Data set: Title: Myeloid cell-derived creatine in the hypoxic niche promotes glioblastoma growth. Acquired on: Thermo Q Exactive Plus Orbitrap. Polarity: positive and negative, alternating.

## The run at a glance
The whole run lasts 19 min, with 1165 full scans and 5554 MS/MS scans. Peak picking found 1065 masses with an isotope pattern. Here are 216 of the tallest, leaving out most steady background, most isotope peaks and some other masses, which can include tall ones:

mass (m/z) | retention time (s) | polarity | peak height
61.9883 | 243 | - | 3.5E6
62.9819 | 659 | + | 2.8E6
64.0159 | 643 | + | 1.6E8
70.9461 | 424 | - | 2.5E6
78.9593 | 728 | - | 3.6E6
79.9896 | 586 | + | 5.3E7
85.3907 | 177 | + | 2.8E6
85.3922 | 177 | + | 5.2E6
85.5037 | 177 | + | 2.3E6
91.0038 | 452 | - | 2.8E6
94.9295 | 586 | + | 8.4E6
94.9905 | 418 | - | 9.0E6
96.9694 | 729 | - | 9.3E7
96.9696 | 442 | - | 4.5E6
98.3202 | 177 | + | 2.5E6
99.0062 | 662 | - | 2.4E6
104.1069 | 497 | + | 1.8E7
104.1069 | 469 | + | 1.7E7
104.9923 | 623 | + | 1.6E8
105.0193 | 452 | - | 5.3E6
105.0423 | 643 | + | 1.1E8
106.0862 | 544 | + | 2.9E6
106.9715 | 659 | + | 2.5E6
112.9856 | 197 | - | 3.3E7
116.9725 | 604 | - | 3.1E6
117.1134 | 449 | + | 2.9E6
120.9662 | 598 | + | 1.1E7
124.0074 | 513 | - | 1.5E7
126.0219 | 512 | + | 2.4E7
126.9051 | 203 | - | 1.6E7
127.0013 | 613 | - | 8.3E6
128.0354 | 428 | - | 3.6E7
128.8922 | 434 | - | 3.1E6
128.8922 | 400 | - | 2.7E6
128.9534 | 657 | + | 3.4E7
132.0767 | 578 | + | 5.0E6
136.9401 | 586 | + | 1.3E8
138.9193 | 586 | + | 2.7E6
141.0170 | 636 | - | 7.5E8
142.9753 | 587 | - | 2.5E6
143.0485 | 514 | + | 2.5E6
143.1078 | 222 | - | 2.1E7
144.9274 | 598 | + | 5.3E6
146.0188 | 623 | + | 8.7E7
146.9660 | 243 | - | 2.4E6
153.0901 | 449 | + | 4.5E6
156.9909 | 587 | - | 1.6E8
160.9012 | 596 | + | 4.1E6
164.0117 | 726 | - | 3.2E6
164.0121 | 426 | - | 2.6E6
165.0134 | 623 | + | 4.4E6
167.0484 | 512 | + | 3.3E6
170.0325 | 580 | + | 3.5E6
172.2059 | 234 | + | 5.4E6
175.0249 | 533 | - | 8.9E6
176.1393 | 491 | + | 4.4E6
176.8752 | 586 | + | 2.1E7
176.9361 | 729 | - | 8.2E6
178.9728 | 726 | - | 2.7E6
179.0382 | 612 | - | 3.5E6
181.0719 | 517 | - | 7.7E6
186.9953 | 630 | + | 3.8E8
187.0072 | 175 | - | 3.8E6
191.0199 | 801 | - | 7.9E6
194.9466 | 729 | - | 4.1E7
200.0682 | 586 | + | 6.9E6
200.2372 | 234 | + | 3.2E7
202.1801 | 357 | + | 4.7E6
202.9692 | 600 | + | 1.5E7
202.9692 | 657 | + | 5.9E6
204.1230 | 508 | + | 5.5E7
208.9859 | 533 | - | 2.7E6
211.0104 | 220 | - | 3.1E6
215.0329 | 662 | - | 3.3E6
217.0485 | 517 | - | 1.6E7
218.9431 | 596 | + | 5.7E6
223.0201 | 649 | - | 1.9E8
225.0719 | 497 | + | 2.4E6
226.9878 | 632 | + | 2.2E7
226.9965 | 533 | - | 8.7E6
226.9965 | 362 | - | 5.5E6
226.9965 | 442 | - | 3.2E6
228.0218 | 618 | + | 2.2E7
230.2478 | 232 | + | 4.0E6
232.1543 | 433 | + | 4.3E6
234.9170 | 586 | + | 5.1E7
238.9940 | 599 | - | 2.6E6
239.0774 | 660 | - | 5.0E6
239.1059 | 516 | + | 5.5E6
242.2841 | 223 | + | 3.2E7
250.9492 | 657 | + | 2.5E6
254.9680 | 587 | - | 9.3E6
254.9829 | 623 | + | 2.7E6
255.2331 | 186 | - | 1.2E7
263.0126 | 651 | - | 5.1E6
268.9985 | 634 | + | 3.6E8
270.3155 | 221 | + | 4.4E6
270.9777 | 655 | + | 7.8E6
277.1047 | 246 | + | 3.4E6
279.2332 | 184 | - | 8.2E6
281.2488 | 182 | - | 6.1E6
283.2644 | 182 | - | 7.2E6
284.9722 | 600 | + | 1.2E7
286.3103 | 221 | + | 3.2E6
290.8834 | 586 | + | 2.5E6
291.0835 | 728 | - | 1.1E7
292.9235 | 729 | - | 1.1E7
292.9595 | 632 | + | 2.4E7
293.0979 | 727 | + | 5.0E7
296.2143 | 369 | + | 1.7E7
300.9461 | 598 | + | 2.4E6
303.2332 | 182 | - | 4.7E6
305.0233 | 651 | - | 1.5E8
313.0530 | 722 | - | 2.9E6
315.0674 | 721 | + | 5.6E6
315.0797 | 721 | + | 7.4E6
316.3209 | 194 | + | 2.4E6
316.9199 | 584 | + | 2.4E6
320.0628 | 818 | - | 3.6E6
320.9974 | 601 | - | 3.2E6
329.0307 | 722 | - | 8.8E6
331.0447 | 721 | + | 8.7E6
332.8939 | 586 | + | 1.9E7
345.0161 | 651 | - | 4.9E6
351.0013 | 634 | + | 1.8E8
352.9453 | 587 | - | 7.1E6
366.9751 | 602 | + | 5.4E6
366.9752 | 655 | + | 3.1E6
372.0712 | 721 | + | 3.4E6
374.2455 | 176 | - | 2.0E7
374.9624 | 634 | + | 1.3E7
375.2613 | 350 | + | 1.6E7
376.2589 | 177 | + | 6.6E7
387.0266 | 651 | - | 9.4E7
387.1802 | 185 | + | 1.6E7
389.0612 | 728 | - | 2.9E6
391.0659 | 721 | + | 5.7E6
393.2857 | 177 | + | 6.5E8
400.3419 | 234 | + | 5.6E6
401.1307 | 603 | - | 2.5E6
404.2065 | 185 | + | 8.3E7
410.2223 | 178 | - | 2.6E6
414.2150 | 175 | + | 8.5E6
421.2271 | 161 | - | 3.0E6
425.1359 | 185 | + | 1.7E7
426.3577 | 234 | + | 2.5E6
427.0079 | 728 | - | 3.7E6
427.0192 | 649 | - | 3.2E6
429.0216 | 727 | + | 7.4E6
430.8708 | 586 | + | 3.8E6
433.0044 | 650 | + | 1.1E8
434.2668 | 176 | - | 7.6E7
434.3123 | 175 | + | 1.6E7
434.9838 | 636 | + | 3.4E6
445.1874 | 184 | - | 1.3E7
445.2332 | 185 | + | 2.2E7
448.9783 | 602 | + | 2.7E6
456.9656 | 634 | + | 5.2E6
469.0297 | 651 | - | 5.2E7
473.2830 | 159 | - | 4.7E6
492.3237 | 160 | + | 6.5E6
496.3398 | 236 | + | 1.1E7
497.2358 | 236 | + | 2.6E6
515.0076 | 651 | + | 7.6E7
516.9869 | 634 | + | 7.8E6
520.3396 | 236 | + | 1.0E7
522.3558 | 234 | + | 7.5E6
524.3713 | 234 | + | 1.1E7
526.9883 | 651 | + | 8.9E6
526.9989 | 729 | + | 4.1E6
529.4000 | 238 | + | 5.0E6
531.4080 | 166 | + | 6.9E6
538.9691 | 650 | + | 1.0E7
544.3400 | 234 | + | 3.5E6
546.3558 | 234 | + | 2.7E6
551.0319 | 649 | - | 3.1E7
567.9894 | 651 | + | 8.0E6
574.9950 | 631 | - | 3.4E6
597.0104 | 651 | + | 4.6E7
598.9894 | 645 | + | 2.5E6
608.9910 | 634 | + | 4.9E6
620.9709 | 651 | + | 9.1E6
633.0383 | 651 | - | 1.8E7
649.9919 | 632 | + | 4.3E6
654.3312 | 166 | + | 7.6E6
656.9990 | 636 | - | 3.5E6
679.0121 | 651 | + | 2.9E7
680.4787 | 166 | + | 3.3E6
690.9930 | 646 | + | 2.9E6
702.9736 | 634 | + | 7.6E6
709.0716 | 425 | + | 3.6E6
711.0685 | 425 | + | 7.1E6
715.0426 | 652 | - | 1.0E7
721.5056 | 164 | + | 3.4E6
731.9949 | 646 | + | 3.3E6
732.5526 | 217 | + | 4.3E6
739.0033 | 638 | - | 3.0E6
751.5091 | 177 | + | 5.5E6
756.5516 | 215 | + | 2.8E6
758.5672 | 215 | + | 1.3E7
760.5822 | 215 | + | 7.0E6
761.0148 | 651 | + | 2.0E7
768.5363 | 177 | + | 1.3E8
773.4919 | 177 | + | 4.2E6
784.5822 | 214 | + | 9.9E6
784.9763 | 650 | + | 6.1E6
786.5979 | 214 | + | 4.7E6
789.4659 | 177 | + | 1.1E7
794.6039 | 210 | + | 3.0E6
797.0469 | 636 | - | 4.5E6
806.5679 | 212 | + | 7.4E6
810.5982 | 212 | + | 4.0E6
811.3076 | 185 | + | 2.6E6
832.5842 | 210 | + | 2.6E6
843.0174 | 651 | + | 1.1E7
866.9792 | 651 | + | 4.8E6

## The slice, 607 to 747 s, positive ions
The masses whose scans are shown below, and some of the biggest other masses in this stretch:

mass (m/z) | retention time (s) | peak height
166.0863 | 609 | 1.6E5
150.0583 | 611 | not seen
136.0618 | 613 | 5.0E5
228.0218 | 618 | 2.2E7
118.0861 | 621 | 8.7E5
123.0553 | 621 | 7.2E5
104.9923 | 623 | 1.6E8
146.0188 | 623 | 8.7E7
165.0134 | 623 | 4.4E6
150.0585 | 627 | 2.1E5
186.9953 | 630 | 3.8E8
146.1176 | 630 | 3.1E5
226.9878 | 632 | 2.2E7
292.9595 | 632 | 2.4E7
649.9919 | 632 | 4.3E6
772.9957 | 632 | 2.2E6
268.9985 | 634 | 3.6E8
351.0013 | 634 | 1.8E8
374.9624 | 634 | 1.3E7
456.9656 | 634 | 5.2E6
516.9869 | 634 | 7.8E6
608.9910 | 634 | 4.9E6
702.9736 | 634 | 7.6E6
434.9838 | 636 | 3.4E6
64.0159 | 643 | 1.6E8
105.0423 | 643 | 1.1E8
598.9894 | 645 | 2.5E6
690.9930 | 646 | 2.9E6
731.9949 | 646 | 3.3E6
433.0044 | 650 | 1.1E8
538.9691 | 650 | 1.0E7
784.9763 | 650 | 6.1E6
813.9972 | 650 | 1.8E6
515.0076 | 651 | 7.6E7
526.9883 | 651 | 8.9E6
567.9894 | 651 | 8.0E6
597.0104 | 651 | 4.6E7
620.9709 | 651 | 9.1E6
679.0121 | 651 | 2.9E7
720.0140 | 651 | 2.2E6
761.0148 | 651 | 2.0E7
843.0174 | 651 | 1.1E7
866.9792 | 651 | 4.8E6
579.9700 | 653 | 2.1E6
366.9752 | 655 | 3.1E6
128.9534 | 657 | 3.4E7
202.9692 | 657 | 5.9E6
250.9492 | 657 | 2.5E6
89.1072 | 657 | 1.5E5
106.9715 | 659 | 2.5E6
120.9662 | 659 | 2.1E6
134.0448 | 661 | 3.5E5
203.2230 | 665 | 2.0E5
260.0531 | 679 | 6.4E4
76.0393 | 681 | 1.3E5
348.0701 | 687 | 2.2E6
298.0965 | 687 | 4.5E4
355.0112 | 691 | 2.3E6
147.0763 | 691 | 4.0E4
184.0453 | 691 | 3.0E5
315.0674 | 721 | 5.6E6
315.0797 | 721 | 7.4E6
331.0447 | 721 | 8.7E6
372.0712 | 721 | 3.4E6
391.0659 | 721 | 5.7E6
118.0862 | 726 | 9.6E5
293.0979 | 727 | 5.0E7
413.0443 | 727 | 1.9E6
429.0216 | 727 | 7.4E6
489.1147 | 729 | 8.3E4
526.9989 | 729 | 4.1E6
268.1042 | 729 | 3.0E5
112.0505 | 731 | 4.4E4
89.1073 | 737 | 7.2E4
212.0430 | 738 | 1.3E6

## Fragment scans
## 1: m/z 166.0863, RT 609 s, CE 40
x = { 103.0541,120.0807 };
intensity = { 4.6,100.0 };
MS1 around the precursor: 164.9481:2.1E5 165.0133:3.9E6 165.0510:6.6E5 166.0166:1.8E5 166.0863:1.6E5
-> Phenylalanine, NC(Cc1ccccc1)C(=O)O; C9H11NO2, [M+H]+. No standard was run. (p = 0.93). Likely class: Carboxylic acids and derivatives.
Fragment ions:
  103.0541 C8H7+ (CH5NO2 lost)
  120.0807 C8H10N+ phenylalanine immonium
Ranked candidates for C9H11NO2 [M+H]+:
  Phenylalanine, NC(Cc1ccccc1)C(=O)O 0.93
  not listed 0.07

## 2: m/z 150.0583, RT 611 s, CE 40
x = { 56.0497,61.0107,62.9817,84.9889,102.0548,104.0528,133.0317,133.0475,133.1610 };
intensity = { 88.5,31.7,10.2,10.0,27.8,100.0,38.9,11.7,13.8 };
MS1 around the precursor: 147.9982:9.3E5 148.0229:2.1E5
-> C5H11NO2S, seen as [M+H]+. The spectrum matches Methionine, CSCCC(N)C(=O)O (MSI level 2). Belongs to Carboxylic acids and derivatives.
Fragment ions:
  56.0497 C3H6N+ (C2H6O2S lost)
  61.0107 C2H5S+ (C3H7NO2 lost)
  102.0548 C4H8NO2+ (CH4S lost)
  104.0528 C4H10NS+ (CH2O2 lost)
  133.0317 C5H9O2S+ (NH3 lost)

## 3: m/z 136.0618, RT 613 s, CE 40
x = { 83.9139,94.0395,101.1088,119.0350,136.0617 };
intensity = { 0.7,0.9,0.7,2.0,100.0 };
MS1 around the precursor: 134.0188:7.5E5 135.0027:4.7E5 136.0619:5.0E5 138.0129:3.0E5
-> Composition C5H6N5+; not identified further. (p = 1.00). Likely class: Imidazopyrimidines.
Fragment ions:
  94.0395 C4H4N3+ (CH2N2 lost)
  119.0350 C5H3N4+ (NH3 lost)
  136.0617 C5H6N5+ precursor

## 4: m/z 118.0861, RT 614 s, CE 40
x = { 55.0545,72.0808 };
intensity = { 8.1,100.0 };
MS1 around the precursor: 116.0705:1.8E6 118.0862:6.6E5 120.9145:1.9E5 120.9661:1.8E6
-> Composition C5H12NO2+; not identified further. (p = 1.00). Likely class: Carboxylic acids and derivatives.
Fragment ions:
  55.0545 C4H7+ (CH5NO2 lost)
  72.0808 C4H10N+ (CH2O2 lost)

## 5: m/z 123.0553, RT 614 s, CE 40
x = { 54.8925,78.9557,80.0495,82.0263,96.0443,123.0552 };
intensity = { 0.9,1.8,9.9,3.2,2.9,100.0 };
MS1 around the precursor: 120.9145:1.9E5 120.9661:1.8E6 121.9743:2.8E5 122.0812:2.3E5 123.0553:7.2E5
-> Composition C6H7N2O+; not identified further. (p = 1.00).
Fragment ions:
  80.0495 C5H6N+ (HNCO lost)
  96.0443 C5H6NO+ (HCN lost)
  123.0552 C6H7N2O+ precursor

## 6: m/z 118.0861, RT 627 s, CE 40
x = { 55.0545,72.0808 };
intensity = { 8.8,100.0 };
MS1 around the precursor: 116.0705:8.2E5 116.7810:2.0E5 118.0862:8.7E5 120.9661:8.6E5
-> Composition C5H12NO2+; not identified further. (p = 1.00). Likely class: Carboxylic acids and derivatives.
Fragment ions:
  55.0545 C4H7+ (CH5NO2 lost)
  72.0808 C4H10N+ (CH2O2 lost)

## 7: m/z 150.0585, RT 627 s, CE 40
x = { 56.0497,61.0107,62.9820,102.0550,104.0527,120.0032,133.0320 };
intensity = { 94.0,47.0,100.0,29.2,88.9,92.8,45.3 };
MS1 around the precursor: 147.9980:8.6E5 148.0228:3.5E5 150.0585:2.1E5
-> Tentatively Methionine, CSCCC(N)C(=O)O (C5H11NO2S, [M+H]+). (p = 0.65). Likely class: Carboxylic acids and derivatives.
Fragment ions:
  56.0497 C3H6N+ (C2H6O2S lost)
  61.0107 C2H5S+ (C3H7NO2 lost)
  102.0550 C4H8NO2+ (CH4S lost)
  104.0527 C4H10NS+ (CH2O2 lost)
  133.0320 C5H9O2S+ (NH3 lost)
Ranked candidates for C5H11NO2S [M+H]+:
  Methionine, CSCCC(N)C(=O)O 0.65
  not listed 0.35

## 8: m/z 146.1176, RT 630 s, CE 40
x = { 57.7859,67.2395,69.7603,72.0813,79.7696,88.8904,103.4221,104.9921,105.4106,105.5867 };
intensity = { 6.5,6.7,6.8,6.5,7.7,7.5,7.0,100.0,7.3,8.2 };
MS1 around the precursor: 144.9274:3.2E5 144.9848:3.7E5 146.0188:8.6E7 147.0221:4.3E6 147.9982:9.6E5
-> Ion formula probably C7H16NO2+. Some main peaks are unassigned, so the spectrum may be mixed. The spectrum may be mixed.

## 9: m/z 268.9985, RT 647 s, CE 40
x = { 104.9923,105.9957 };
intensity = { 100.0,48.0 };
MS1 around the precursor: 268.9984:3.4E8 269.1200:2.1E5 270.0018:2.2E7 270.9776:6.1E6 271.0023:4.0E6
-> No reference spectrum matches. Tentative formulas, best first: C6H10N2O6PS+, score 0.08.

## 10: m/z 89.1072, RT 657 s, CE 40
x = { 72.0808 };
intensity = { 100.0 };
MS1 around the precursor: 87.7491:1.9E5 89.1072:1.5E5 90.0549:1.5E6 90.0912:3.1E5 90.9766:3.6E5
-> [M+H]+ of C4H12N2; a weak lead is Putrescine, NCCCCN or something close to it. (p = 0.62). Likely class: Organonitrogen compounds.
Fragment ions:
  72.0808 C4H10N+ (NH3 lost)
Ranked candidates for C4H12N2 [M+H]+:
  Putrescine, NCCCCN 0.46
  not listed 0.54

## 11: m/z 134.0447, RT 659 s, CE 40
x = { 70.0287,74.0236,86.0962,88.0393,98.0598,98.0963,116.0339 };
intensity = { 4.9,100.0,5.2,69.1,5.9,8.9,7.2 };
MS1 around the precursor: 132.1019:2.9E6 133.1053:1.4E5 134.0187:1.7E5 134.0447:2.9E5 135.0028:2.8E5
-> Aspartic acid, NC(CC(=O)O)C(=O)O; C4H7NO4, [M+H]+. No standard was run. (p = 0.96). Likely class: Carboxylic acids and derivatives.
Fragment ions:
  70.0287 C3H4NO+ (CH2O2 + H2O lost)
  74.0236 C2H4NO2+ (C2H4O2 lost)
  88.0393 C3H6NO2+ (CH2O2 lost)
  116.0339 C4H6NO3+ (H2O lost)
Ranked candidates for C4H7NO4 [M+H]+:
  Aspartic acid, NC(CC(=O)O)C(=O)O 0.96
  not listed 0.04

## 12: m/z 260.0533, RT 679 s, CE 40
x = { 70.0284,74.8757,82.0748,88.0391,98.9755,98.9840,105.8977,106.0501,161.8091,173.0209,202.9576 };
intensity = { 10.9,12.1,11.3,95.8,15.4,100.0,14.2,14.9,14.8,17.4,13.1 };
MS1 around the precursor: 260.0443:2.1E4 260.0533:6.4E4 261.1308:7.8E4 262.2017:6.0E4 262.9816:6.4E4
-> Likely glycero-3-phosphoserine, NC(COP(=O)(O)OCC(O)CO)C(=O)O (C6H14NO8P, [M+H]+). (p = 0.72). Likely class: Glycerophospholipids.
Fragment ions:
  70.0284 C3H4NO+
  88.0391 C3H6NO2+
  98.9840 H4O4P+
  106.0501 C3H8NO3+
  173.0209 C3H10O6P+ (C3H5NO2 lost)
Ranked candidates for C6H14NO8P [M+H]+:
  glycero-3-phosphoserine, NC(COP(=O)(O)OCC(O)CO)C(=O)O 0.72
  NC(COP(=O)(O)OC(CO)CO)C(=O)O 0.05
  not listed 0.23

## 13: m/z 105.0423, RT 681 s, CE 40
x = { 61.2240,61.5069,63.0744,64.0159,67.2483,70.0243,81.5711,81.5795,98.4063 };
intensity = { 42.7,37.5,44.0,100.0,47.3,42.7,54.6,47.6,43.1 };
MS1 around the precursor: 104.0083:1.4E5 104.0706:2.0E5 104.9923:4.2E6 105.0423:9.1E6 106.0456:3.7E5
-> Ion formula probably C4H6N2Na+. Some main peaks are unassigned, so the spectrum may be mixed.

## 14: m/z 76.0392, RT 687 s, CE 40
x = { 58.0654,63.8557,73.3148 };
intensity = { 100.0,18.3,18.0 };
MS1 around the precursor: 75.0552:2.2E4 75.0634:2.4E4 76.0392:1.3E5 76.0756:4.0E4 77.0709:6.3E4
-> Composition C2H6NO2+; not identified further. This scan alone may not settle the call. Some main peaks are unassigned, so the spectrum may be mixed.

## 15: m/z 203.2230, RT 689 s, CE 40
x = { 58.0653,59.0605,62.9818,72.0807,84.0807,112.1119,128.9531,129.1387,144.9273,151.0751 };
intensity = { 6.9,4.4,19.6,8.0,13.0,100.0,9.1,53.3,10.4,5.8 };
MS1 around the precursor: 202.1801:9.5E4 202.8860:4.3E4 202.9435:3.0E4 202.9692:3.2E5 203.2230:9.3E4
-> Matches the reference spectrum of Spermine. Formula C10H26N4, ion [M+H]+, structure NCCCNCCCCNCCCN. A positional isomer or stereoisomer could give the same spectrum. Belongs to Organic nitrogen compounds > Organonitrogen compounds.
Fragment ions:
  58.0653 C3H8N+
  72.0807 C4H10N+
  84.0807 C5H10N+
  129.1387 C7H17N2+ (*CCCCNCCCN)

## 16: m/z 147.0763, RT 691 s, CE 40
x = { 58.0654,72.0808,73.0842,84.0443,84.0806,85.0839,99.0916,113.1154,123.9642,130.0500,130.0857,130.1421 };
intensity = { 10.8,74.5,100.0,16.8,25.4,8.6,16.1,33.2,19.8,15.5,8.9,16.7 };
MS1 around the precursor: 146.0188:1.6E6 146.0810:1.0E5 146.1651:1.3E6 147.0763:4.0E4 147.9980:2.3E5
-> Composition C5H11N2O3+; not identified further. The spectrum may be mixed.

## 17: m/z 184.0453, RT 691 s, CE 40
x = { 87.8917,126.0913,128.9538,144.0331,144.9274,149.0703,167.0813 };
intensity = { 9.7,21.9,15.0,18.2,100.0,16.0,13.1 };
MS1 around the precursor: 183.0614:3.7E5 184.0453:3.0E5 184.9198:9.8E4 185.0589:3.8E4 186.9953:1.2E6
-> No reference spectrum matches. No confident formula.

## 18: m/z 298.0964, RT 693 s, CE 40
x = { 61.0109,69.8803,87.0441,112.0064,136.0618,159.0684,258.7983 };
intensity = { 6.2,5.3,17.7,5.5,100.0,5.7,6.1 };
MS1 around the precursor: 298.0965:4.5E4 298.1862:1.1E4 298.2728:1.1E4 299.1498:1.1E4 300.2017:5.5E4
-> Likely 5'-methylthioadenosine, CSCC1OC(n2cnc3c(N)ncnc32)C(O)C1O or a close isomer (C11H15N5O3S, [M+H]+). (p = 0.75).
Fragment ions:
  61.0109 C2H5S+
  87.0441 C4H7O2+
  112.0064 CH6NO3S+
  136.0618 C5H6N5+
Ranked candidates for C11H15N5O3S [M+H]+:
  5'-methylthioadenosine, CSCC1OC(n2cnc3c(N)ncnc32)C(O)C1O 0.22
  not listed 0.78

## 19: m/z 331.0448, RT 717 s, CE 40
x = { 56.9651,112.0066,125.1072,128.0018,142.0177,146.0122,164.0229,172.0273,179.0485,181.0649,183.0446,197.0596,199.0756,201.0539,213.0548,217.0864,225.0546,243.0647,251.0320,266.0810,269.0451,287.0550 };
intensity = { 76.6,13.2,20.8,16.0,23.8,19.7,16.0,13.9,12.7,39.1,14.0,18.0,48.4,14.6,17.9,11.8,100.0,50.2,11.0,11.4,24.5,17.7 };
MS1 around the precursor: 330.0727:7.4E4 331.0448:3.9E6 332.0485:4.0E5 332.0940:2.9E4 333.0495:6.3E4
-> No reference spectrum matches. No confident formula. Precursor loses CO2 to 287.0550. Small ions: 125.1072 C7H13N2+.

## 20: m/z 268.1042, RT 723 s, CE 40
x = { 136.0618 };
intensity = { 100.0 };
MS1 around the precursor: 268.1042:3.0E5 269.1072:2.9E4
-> Composition C10H14N5O4+; not identified further. This scan alone may not settle the call. (p = 0.96).
Fragment ions:
  136.0618 C5H6N5+
Ranked candidates for C10H13N5O4 [M+H]+:
  2-(hydroxymethyl)-5-(2-imino-1H-purin-9-yl)oxolane-3,4-diol, N=c1nc2c(c[nH]1)ncn2C1OC(CO)C(O)C1O 0.12
  Adenosine, Nc1ncnc2c1ncn2C1OC(CO)C(O)C1O 0.07
  2-(6-aminopurin-9-yl)oxane-3,4,5-triol, Nc1ncnc2c1ncn2C1OCC(O)C(O)C1O 0.04
  not listed 0.77

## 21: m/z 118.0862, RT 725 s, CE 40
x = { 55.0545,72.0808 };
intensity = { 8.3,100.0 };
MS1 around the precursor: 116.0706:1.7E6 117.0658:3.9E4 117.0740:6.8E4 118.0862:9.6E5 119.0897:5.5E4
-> Composition C5H12NO2+; not identified further. (p = 1.00). Likely class: Carboxylic acids and derivatives.
Fragment ions:
  55.0545 C4H7+ (CH5NO2 lost)
  72.0808 C4H10N+ (CH2O2 lost)

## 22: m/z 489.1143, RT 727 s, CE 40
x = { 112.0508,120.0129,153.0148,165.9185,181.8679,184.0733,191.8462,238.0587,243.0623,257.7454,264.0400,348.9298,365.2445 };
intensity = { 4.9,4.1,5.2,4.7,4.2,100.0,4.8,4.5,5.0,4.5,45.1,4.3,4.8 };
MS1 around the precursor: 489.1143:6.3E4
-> Composition C14H27N4O11P2+; not identified further. (p = 0.96). Likely class: Pyrimidine nucleotides.
Fragment ions:
  112.0508 C4H6N3O+
  153.0148 C2H5N2O6+
  184.0733 C5H15NO4P+
  238.0587 C6H13N3O5P+
  243.0623 C7H16O7P+

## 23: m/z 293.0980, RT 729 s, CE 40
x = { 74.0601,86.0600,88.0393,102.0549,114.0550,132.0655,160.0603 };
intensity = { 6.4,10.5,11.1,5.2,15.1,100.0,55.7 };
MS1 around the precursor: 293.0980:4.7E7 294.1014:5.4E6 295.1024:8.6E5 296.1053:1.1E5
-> [M+H]+, C10H16N2O8, O=C(O)CN(CCN(CC(=O)O)CC(=O)O)CC(=O)O, EDTA [level 2]. (Organic acids and derivatives / Carboxylic acids and derivatives).
Fragment ions:
  74.0601 C3H8NO+
  86.0600 C4H8NO+
  88.0393 C3H6NO2+
  102.0549 C4H8NO2+
  114.0550 C5H8NO2+
  132.0655 C5H10NO3+
  160.0603 C6H10NO4+ (*CCN(CC(=O)O)CC(=O)O)

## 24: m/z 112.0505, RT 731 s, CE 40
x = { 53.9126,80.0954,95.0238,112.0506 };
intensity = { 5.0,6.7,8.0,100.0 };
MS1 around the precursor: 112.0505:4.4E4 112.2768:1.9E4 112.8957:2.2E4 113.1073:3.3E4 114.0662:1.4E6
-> C4H6N3O+; most likely C4H5N3O as [M+H]+. No structure assigned.

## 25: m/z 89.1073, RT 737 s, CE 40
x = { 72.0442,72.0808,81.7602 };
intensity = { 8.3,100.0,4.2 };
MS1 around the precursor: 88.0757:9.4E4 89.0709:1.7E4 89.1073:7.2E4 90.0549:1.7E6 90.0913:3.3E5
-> C4H13N2+; most likely C4H12N2 as [M+H]+. No structure assigned. (p = 0.87). Likely class: Organonitrogen compounds.
Fragment ions:
  72.0808 C4H10N+ (NH3 lost)

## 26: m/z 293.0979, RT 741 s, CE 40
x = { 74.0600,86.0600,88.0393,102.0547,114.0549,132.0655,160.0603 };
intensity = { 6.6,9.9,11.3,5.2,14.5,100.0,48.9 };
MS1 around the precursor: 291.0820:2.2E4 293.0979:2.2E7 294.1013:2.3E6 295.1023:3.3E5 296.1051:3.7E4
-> [M+H]+ of EDTA (C10H16N2O8); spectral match. O=C(O)CN(CCN(CC(=O)O)CC(=O)O)CC(=O)O. Compound class: Organic acids and derivatives > Carboxylic acids and derivatives.
Fragment ions:
  74.0600 C3H8NO+
  86.0600 C4H8NO+
  88.0393 C3H6NO2+
  102.0547 C4H8NO2+
  114.0549 C5H8NO2+
  132.0655 C5H10NO3+
  160.0603 C6H10NO4+ (*CCN(CC(=O)O)CC(=O)O)

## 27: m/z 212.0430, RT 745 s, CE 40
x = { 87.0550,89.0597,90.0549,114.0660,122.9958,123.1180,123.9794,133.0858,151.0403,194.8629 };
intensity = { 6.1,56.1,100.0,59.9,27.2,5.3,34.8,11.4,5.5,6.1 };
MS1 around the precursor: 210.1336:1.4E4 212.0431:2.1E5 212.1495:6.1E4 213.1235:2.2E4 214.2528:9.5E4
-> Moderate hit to Phosphocreatine, CN(CC(=O)O)C(=N)NP(=O)(O)O; C4H10N3O5P as [M+H]+. The formula is firmer than the structure. (Carboxylic acids and derivatives).
Fragment ions:
  87.0550 C3H7N2O+
  90.0549 C3H8NO2+
  114.0660 C4H8N3O+ (H3PO4 lost)
  123.9794 CH3NO4P+ (C3H8N2O lost)

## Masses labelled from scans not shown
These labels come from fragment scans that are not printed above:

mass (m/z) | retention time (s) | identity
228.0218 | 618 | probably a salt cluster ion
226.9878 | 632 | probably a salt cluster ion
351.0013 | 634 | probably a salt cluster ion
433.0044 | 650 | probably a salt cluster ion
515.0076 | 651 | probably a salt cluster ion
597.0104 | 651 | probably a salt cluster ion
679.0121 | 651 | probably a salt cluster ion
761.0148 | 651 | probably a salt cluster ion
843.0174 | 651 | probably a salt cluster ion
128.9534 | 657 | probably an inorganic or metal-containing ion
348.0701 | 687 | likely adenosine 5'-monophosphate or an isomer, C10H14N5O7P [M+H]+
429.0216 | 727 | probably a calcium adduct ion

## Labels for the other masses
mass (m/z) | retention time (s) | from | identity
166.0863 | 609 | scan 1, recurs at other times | Phenylalanine, C9H11NO2 [M+H]+ (perhaps background, or a peak's tail)
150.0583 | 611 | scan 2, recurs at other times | putatively Methionine, C5H11NO2S [M+H]+ (not in the survey scan, so doubtful) (perhaps background, or a peak's tail)
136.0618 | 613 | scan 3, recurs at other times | C5H6N5+ (perhaps background, or a peak's tail)
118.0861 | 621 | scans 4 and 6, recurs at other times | C5H12NO2+ (perhaps background, or a peak's tail)
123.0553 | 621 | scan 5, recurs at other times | C6H7N2O+ (perhaps background, or a peak's tail)
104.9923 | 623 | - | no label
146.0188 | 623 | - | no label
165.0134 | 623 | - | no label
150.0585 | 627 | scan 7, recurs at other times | tentatively Methionine, C5H11NO2S [M+H]+ (perhaps background, or a peak's tail)
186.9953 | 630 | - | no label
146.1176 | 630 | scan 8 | tentatively C7H16NO2+ (the spectrum may be mixed)
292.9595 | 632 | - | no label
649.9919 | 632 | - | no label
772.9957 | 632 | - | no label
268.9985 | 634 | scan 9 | no label
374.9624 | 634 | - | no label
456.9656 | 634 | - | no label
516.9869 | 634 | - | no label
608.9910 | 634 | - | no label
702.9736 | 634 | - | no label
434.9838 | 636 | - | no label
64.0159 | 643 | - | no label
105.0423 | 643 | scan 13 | tentatively C4H6N2Na+ (the spectrum may be mixed)
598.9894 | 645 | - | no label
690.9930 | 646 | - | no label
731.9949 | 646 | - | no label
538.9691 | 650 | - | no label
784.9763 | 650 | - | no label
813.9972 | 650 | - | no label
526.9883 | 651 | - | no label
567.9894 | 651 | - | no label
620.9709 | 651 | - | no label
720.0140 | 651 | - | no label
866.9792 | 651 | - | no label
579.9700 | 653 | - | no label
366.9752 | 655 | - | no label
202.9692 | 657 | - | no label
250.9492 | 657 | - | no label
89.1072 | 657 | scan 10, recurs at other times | tentatively Putrescine or an isomer, C4H12N2 [M+H]+ (perhaps background, or a peak's tail)
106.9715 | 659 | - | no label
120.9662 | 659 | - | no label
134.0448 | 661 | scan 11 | Aspartic acid, C4H7NO4 [M+H]+
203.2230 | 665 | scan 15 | putatively Spermine, C10H26N4 [M+H]+
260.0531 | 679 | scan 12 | likely glycero-3-phosphoserine, C6H14NO8P [M+H]+
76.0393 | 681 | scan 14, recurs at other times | probably C2H6NO2+ (the spectrum may be mixed) (perhaps background, or a peak's tail)
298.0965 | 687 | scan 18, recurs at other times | likely 5'-methylthioadenosine or an isomer, C11H15N5O3S [M+H]+ (perhaps background, or a peak's tail)
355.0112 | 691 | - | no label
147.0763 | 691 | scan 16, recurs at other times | probably C5H11N2O3+ (the spectrum may be mixed) (perhaps background, or a peak's tail)
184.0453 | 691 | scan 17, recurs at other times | no label (perhaps background, or a peak's tail)
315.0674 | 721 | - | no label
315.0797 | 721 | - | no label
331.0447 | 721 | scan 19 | no label
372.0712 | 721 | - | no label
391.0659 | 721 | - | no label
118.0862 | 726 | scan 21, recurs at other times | C5H12NO2+ (perhaps background, or a peak's tail)
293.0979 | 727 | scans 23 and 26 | putatively EDTA, C10H16N2O8 [M+H]+, usually a lab contaminant
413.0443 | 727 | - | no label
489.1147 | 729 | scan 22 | C14H27N4O11P2+
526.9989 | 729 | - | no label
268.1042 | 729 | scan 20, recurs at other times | probably C10H14N5O4+ (perhaps background, or a peak's tail)
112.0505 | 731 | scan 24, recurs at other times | probably C4H5N3O [M+H]+ (perhaps background, or a peak's tail)
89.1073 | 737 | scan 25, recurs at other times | probably C4H12N2 [M+H]+ (perhaps background, or a peak's tail)
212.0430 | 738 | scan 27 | tentatively Phosphocreatine or an isomer, C4H10N3O5P [M+H]+